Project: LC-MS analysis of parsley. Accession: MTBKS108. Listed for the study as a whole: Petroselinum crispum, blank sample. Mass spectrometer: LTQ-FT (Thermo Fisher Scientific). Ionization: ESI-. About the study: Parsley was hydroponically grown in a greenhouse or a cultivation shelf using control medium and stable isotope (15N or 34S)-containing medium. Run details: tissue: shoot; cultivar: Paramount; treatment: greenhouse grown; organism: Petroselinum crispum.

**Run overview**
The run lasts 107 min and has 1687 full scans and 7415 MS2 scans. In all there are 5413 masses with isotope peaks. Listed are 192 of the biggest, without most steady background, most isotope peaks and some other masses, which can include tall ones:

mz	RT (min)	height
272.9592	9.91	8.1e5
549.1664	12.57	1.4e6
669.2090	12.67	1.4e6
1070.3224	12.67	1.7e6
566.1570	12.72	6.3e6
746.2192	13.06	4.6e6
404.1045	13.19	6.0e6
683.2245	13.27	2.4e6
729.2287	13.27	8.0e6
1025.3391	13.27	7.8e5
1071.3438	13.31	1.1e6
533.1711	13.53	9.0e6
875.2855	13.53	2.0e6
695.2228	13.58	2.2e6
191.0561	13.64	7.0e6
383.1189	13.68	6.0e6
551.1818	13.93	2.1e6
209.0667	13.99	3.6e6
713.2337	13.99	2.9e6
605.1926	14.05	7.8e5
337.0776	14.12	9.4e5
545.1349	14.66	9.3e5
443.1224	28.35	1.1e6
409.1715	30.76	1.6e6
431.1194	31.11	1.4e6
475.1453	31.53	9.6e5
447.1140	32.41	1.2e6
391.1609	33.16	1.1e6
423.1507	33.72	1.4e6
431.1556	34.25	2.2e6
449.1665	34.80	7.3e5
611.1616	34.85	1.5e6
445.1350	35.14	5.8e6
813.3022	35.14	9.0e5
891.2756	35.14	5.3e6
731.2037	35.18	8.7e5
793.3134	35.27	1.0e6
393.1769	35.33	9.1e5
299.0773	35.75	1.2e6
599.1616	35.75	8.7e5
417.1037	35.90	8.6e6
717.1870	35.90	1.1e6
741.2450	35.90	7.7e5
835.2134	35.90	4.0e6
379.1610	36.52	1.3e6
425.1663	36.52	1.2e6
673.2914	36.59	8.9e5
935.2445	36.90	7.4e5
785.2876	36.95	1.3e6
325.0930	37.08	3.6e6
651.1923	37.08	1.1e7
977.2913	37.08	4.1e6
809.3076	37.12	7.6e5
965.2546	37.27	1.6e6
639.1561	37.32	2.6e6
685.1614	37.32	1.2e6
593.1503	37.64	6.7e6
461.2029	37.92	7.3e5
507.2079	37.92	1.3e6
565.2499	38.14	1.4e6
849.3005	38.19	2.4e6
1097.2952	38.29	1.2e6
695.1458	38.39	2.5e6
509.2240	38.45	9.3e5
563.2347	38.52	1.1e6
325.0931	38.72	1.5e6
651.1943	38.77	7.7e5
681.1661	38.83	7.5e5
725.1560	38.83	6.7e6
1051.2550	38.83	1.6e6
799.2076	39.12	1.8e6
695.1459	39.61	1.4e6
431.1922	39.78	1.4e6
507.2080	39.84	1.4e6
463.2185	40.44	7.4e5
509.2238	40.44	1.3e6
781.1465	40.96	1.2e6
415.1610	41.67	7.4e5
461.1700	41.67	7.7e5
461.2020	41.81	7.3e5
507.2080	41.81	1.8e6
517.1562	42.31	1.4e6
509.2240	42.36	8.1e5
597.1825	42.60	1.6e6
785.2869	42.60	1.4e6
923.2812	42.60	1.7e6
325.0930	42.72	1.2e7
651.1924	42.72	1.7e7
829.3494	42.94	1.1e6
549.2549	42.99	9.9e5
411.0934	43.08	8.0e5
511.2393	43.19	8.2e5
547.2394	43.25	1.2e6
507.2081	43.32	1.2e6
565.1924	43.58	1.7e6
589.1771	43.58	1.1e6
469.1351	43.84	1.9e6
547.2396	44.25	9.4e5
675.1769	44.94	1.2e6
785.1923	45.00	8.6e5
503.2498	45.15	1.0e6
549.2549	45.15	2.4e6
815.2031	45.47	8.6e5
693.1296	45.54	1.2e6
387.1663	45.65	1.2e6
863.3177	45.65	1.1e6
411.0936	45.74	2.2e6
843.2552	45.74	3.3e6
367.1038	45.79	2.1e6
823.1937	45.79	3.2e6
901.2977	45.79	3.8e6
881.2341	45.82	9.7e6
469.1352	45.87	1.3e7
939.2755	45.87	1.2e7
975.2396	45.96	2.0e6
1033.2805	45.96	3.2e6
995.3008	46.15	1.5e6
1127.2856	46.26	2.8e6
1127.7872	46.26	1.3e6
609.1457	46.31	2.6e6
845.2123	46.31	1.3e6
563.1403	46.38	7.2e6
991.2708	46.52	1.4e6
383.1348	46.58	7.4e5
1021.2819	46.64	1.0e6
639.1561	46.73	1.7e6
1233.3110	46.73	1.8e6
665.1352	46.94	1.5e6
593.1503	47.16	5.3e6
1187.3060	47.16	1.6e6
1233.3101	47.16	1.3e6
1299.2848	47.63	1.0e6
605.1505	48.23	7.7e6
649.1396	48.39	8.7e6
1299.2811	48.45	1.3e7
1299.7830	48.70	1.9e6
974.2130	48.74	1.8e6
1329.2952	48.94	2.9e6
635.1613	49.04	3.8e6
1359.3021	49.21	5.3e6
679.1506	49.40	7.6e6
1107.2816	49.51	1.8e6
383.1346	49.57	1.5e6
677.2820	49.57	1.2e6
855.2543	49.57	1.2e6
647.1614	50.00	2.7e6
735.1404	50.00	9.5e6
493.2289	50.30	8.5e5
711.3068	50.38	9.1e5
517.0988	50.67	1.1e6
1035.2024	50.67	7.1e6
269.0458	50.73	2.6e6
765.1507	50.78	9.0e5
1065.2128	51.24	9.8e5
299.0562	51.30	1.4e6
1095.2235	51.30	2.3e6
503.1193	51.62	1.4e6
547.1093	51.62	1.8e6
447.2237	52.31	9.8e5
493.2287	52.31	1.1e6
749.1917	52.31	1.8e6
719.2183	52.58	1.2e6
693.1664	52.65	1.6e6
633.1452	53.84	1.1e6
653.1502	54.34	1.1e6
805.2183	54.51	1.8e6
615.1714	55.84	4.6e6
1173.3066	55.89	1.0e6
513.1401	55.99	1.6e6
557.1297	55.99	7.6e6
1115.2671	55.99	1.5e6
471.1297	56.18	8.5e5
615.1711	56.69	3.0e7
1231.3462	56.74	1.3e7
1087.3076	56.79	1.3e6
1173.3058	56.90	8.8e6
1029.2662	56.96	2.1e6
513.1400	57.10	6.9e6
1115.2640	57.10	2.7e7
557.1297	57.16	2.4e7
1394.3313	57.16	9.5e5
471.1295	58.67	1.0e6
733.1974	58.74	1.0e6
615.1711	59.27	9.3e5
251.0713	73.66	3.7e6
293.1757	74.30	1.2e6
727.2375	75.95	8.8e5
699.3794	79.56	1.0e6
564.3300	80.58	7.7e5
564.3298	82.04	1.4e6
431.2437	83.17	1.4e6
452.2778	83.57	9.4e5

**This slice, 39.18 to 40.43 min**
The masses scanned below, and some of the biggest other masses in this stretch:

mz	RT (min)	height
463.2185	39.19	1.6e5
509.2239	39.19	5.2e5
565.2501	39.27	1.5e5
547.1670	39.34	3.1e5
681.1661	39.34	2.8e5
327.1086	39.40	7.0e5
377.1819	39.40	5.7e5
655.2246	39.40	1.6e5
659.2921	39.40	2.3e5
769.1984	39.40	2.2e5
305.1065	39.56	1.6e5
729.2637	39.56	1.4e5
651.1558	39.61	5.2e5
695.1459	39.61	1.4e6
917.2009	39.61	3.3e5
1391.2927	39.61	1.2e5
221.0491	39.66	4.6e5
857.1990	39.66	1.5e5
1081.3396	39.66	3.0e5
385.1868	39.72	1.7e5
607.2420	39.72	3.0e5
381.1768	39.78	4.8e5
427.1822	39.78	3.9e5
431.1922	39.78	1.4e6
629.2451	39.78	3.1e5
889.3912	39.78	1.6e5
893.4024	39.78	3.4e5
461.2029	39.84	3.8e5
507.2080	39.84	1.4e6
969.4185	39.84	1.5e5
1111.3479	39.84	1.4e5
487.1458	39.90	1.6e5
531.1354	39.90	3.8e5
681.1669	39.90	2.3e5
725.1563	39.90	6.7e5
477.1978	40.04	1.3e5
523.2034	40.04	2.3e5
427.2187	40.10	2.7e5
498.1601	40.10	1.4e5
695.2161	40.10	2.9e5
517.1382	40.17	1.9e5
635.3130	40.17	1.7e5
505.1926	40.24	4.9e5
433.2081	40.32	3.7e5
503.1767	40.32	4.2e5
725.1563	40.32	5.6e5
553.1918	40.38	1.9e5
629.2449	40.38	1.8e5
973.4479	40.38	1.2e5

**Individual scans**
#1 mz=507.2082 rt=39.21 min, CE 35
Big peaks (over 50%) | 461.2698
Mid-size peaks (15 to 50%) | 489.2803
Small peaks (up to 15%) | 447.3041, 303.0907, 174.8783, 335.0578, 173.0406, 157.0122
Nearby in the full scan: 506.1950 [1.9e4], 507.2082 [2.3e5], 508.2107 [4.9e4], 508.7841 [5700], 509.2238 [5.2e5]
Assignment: Ion formula probably C22H35O13-. A better scan would help confirm this. Some main peaks are unassigned, so the spectrum may be mixed.

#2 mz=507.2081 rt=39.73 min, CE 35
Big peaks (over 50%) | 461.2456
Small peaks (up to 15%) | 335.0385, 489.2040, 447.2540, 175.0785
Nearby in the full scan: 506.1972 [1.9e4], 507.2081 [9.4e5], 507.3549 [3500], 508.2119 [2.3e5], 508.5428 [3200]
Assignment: Ion formula probably C22H35O13-. This ion alone may not settle the call. Some main peaks are unassigned, so the spectrum may be mixed.

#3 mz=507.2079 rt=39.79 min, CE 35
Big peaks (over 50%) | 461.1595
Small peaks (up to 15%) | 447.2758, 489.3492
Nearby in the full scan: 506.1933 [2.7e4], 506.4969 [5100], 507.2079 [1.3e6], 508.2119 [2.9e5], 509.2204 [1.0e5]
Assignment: Ion formula probably C22H35O13-. This ion alone may not settle the call. Some main peaks are unassigned, so the spectrum may be mixed.

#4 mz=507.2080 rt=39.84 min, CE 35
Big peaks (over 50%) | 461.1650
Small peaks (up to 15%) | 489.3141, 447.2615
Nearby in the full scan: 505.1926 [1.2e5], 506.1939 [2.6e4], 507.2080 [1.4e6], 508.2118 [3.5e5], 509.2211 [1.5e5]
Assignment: Ion formula probably C22H35O13-. This ion alone may not settle the call. (p = 0.73).
Annotated peaks:
- m/z 461.1650 C20H29O12- loss of C2H6O

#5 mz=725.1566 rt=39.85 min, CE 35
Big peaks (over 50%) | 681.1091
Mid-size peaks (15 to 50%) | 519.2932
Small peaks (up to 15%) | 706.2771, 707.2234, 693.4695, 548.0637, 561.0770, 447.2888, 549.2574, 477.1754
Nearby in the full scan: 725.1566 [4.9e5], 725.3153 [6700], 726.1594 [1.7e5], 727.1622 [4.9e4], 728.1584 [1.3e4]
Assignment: Ion formula probably C31H33O20-. A better scan would help confirm this. Some main peaks are unassigned, so the spectrum may be mixed.

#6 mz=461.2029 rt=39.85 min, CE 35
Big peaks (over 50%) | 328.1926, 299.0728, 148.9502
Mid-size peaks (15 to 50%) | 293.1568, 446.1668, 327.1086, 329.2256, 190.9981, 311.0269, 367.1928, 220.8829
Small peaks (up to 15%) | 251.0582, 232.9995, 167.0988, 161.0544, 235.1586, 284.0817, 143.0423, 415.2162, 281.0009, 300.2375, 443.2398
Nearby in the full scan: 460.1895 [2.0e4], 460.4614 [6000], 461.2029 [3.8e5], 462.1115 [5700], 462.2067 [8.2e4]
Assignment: Ion formula probably C21H33O11-. A better scan would help confirm this. Some main peaks are unassigned, so the spectrum may be mixed.

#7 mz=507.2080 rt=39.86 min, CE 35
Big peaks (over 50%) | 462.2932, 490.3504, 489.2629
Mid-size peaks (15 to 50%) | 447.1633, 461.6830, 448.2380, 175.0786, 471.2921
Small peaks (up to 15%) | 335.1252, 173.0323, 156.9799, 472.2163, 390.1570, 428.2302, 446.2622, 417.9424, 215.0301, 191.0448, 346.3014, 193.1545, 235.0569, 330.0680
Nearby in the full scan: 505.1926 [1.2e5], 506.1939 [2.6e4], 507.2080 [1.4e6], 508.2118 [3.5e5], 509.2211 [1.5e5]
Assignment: Ion formula probably C22H35O13-. This ion alone may not settle the call. Some main peaks are unassigned, so the spectrum may be mixed.

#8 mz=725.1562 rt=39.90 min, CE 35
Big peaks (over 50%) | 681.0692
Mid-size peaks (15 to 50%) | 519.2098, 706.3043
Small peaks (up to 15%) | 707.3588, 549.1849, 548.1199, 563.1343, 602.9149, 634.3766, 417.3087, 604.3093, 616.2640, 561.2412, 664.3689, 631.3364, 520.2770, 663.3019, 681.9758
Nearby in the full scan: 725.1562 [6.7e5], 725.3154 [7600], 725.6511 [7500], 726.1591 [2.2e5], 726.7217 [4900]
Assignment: Ion formula probably C31H33O20-. A better scan would help confirm this. Some main peaks are unassigned, so the spectrum may be mixed.

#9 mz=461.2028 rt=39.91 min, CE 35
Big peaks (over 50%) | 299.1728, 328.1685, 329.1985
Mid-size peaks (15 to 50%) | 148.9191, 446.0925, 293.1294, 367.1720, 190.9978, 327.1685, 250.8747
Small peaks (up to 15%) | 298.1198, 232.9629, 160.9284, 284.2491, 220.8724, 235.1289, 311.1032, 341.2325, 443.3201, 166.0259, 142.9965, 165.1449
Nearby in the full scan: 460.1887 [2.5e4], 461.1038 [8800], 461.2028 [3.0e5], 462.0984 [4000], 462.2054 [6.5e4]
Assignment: Ion formula probably C21H33O11-.

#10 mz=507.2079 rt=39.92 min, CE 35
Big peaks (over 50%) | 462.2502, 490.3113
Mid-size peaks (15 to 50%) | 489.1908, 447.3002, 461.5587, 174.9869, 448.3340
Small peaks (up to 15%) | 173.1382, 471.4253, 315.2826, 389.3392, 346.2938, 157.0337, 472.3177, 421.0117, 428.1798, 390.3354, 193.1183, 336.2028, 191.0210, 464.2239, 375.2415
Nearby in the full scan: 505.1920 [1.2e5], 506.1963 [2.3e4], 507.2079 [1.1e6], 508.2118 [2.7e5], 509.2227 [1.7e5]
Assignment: Ion formula probably C22H35O13-. This ion alone may not settle the call. Some main peaks are unassigned, so the spectrum may be mixed.

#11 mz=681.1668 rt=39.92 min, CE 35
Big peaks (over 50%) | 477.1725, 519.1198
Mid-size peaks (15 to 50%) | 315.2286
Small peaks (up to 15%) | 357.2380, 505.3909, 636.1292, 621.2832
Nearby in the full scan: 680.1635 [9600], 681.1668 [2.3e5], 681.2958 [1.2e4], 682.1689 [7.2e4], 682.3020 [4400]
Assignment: Ion formula probably C30H33O18-. A better scan would help confirm this.

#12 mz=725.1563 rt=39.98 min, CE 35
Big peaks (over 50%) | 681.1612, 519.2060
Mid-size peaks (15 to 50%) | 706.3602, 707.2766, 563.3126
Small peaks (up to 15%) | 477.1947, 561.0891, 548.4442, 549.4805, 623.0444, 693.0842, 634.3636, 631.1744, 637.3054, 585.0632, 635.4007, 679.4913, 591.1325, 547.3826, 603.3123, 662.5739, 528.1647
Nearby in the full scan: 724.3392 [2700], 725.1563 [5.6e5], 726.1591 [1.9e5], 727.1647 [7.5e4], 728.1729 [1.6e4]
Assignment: Ion formula probably C31H33O20-.

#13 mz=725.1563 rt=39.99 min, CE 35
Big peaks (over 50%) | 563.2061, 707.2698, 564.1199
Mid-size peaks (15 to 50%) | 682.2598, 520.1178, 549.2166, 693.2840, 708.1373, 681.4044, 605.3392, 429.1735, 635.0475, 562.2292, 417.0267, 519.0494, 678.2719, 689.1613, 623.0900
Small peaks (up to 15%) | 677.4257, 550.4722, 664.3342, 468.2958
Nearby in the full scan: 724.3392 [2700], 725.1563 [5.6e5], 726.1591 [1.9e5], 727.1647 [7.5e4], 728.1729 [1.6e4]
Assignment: Ion formula probably C31H33O20-. A better scan would help confirm this. Some main peaks are unassigned, so the spectrum may be mixed.

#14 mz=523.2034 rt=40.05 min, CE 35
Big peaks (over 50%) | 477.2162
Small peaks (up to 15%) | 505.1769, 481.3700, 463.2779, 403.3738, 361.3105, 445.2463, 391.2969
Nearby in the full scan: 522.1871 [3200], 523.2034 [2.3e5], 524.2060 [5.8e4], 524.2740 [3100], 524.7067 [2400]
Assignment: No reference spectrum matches. Ranked ion formulas (unconfirmed): C30H30F3N2OS- 0.41.

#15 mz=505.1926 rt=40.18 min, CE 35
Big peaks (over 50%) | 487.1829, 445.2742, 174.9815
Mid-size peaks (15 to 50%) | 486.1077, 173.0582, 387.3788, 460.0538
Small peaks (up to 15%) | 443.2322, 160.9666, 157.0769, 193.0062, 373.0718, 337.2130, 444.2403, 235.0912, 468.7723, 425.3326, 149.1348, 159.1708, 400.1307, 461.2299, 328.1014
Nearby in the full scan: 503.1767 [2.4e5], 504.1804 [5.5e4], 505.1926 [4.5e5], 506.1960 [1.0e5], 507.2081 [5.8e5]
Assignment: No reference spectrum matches. No confident formula. Losses from the precursor: H2O to 487.1829.

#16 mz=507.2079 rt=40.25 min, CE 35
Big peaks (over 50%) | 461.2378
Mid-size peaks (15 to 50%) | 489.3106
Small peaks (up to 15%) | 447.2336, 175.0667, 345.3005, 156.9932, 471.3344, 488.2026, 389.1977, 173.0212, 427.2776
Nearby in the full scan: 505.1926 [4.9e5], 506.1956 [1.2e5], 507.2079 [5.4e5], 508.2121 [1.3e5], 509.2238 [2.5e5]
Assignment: Ion formula probably C22H35O13-. This ion alone may not settle the call. Some main peaks are unassigned, so the spectrum may be mixed.

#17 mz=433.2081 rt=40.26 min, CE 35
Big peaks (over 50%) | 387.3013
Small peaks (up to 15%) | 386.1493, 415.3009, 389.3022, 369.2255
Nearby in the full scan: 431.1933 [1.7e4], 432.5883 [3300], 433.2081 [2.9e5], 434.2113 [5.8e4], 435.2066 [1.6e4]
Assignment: Ion formula probably C20H33O10-. A better scan would help confirm this. Some main peaks are unassigned, so the spectrum may be mixed.

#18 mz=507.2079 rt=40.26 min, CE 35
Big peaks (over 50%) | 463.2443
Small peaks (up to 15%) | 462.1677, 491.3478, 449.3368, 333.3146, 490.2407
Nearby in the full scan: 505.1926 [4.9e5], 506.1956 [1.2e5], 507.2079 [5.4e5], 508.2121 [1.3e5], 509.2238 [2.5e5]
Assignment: Ion formula probably C22H35O13-. This ion alone may not settle the call. Some main peaks are unassigned, so the spectrum may be mixed.

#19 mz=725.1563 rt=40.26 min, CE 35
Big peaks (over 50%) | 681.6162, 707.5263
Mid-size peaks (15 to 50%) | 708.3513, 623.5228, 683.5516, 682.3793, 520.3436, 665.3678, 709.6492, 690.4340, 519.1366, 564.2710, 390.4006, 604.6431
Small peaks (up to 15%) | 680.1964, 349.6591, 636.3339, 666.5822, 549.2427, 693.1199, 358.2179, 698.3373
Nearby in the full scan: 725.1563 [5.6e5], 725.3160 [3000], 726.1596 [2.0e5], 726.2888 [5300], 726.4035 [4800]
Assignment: Ion formula probably C31H33O20-. Some main peaks are unassigned, so the spectrum may be mixed.

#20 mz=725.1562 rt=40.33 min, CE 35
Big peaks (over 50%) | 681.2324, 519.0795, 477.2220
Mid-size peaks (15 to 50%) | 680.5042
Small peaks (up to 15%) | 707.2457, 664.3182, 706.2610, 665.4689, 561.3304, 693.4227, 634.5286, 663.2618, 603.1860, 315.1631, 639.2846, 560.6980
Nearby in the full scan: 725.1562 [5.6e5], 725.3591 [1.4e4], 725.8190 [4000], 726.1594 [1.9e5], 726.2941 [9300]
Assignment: Ion formula probably C31H33O20-. A better scan would help confirm this. Some main peaks are unassigned, so the spectrum may be mixed.

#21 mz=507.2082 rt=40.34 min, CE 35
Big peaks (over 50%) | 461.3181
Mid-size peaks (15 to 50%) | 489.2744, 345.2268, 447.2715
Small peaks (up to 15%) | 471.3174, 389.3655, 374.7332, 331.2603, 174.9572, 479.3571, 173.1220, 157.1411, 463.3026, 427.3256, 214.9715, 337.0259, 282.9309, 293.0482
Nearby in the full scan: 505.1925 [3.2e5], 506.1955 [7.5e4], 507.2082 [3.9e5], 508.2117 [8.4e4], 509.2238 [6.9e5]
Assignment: Ion formula probably C22H35O13-. Some main peaks are unassigned, so the spectrum may be mixed.

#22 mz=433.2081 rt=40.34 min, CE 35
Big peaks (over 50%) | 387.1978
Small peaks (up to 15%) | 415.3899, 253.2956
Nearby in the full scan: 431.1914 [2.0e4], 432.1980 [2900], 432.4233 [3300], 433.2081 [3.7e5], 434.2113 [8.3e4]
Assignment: Ion formula probably C20H33O10-.

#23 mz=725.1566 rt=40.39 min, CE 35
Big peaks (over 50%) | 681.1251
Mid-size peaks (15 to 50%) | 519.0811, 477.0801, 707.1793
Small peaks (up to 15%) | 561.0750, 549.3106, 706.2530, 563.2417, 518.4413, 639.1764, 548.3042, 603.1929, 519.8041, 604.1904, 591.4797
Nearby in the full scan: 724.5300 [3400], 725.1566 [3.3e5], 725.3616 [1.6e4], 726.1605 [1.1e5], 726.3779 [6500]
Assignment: Ion formula probably C31H33O20-. A better scan would help confirm this.

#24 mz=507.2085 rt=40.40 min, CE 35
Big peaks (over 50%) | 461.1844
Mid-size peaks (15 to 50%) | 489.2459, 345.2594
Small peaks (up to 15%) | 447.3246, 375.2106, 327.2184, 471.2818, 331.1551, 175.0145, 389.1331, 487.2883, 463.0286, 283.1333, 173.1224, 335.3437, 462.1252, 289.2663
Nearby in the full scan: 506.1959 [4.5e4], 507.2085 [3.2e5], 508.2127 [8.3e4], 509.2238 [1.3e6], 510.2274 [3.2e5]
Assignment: Ion formula probably C22H35O13-. This ion alone may not settle the call. Some main peaks are unassigned, so the spectrum may be mixed.

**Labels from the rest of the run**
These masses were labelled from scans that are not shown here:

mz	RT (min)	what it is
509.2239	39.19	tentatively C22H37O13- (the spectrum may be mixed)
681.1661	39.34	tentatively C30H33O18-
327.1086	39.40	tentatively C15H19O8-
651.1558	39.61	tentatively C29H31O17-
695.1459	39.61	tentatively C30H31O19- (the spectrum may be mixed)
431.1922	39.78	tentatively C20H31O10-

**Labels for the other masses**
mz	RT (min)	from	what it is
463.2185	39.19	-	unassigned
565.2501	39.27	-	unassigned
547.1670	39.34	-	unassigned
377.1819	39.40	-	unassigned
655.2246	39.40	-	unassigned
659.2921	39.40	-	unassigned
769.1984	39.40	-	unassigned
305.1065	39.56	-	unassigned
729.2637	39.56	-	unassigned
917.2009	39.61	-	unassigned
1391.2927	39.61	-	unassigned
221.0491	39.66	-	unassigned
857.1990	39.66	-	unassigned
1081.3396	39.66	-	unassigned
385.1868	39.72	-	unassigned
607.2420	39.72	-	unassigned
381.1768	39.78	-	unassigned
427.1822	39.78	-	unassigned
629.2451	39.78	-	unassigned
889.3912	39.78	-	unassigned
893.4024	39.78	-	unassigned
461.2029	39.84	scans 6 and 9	tentatively C21H33O11- (the spectrum may be mixed)
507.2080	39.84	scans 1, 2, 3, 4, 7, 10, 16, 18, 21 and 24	tentatively C22H35O13- (the spectrum may be mixed)
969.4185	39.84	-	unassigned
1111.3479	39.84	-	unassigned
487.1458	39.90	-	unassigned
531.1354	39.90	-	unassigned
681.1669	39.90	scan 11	tentatively C30H33O18-
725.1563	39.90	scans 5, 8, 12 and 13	tentatively C31H33O20- (the spectrum may be mixed)
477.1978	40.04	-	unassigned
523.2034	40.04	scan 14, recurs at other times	unassigned (perhaps background, or a peak's tail)
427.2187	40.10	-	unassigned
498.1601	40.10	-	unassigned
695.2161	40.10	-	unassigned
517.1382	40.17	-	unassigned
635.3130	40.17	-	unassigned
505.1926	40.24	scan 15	unassigned
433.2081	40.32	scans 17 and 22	tentatively C20H33O10- (the spectrum may be mixed)
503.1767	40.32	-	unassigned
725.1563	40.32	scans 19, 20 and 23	tentatively C31H33O20- (the spectrum may be mixed)
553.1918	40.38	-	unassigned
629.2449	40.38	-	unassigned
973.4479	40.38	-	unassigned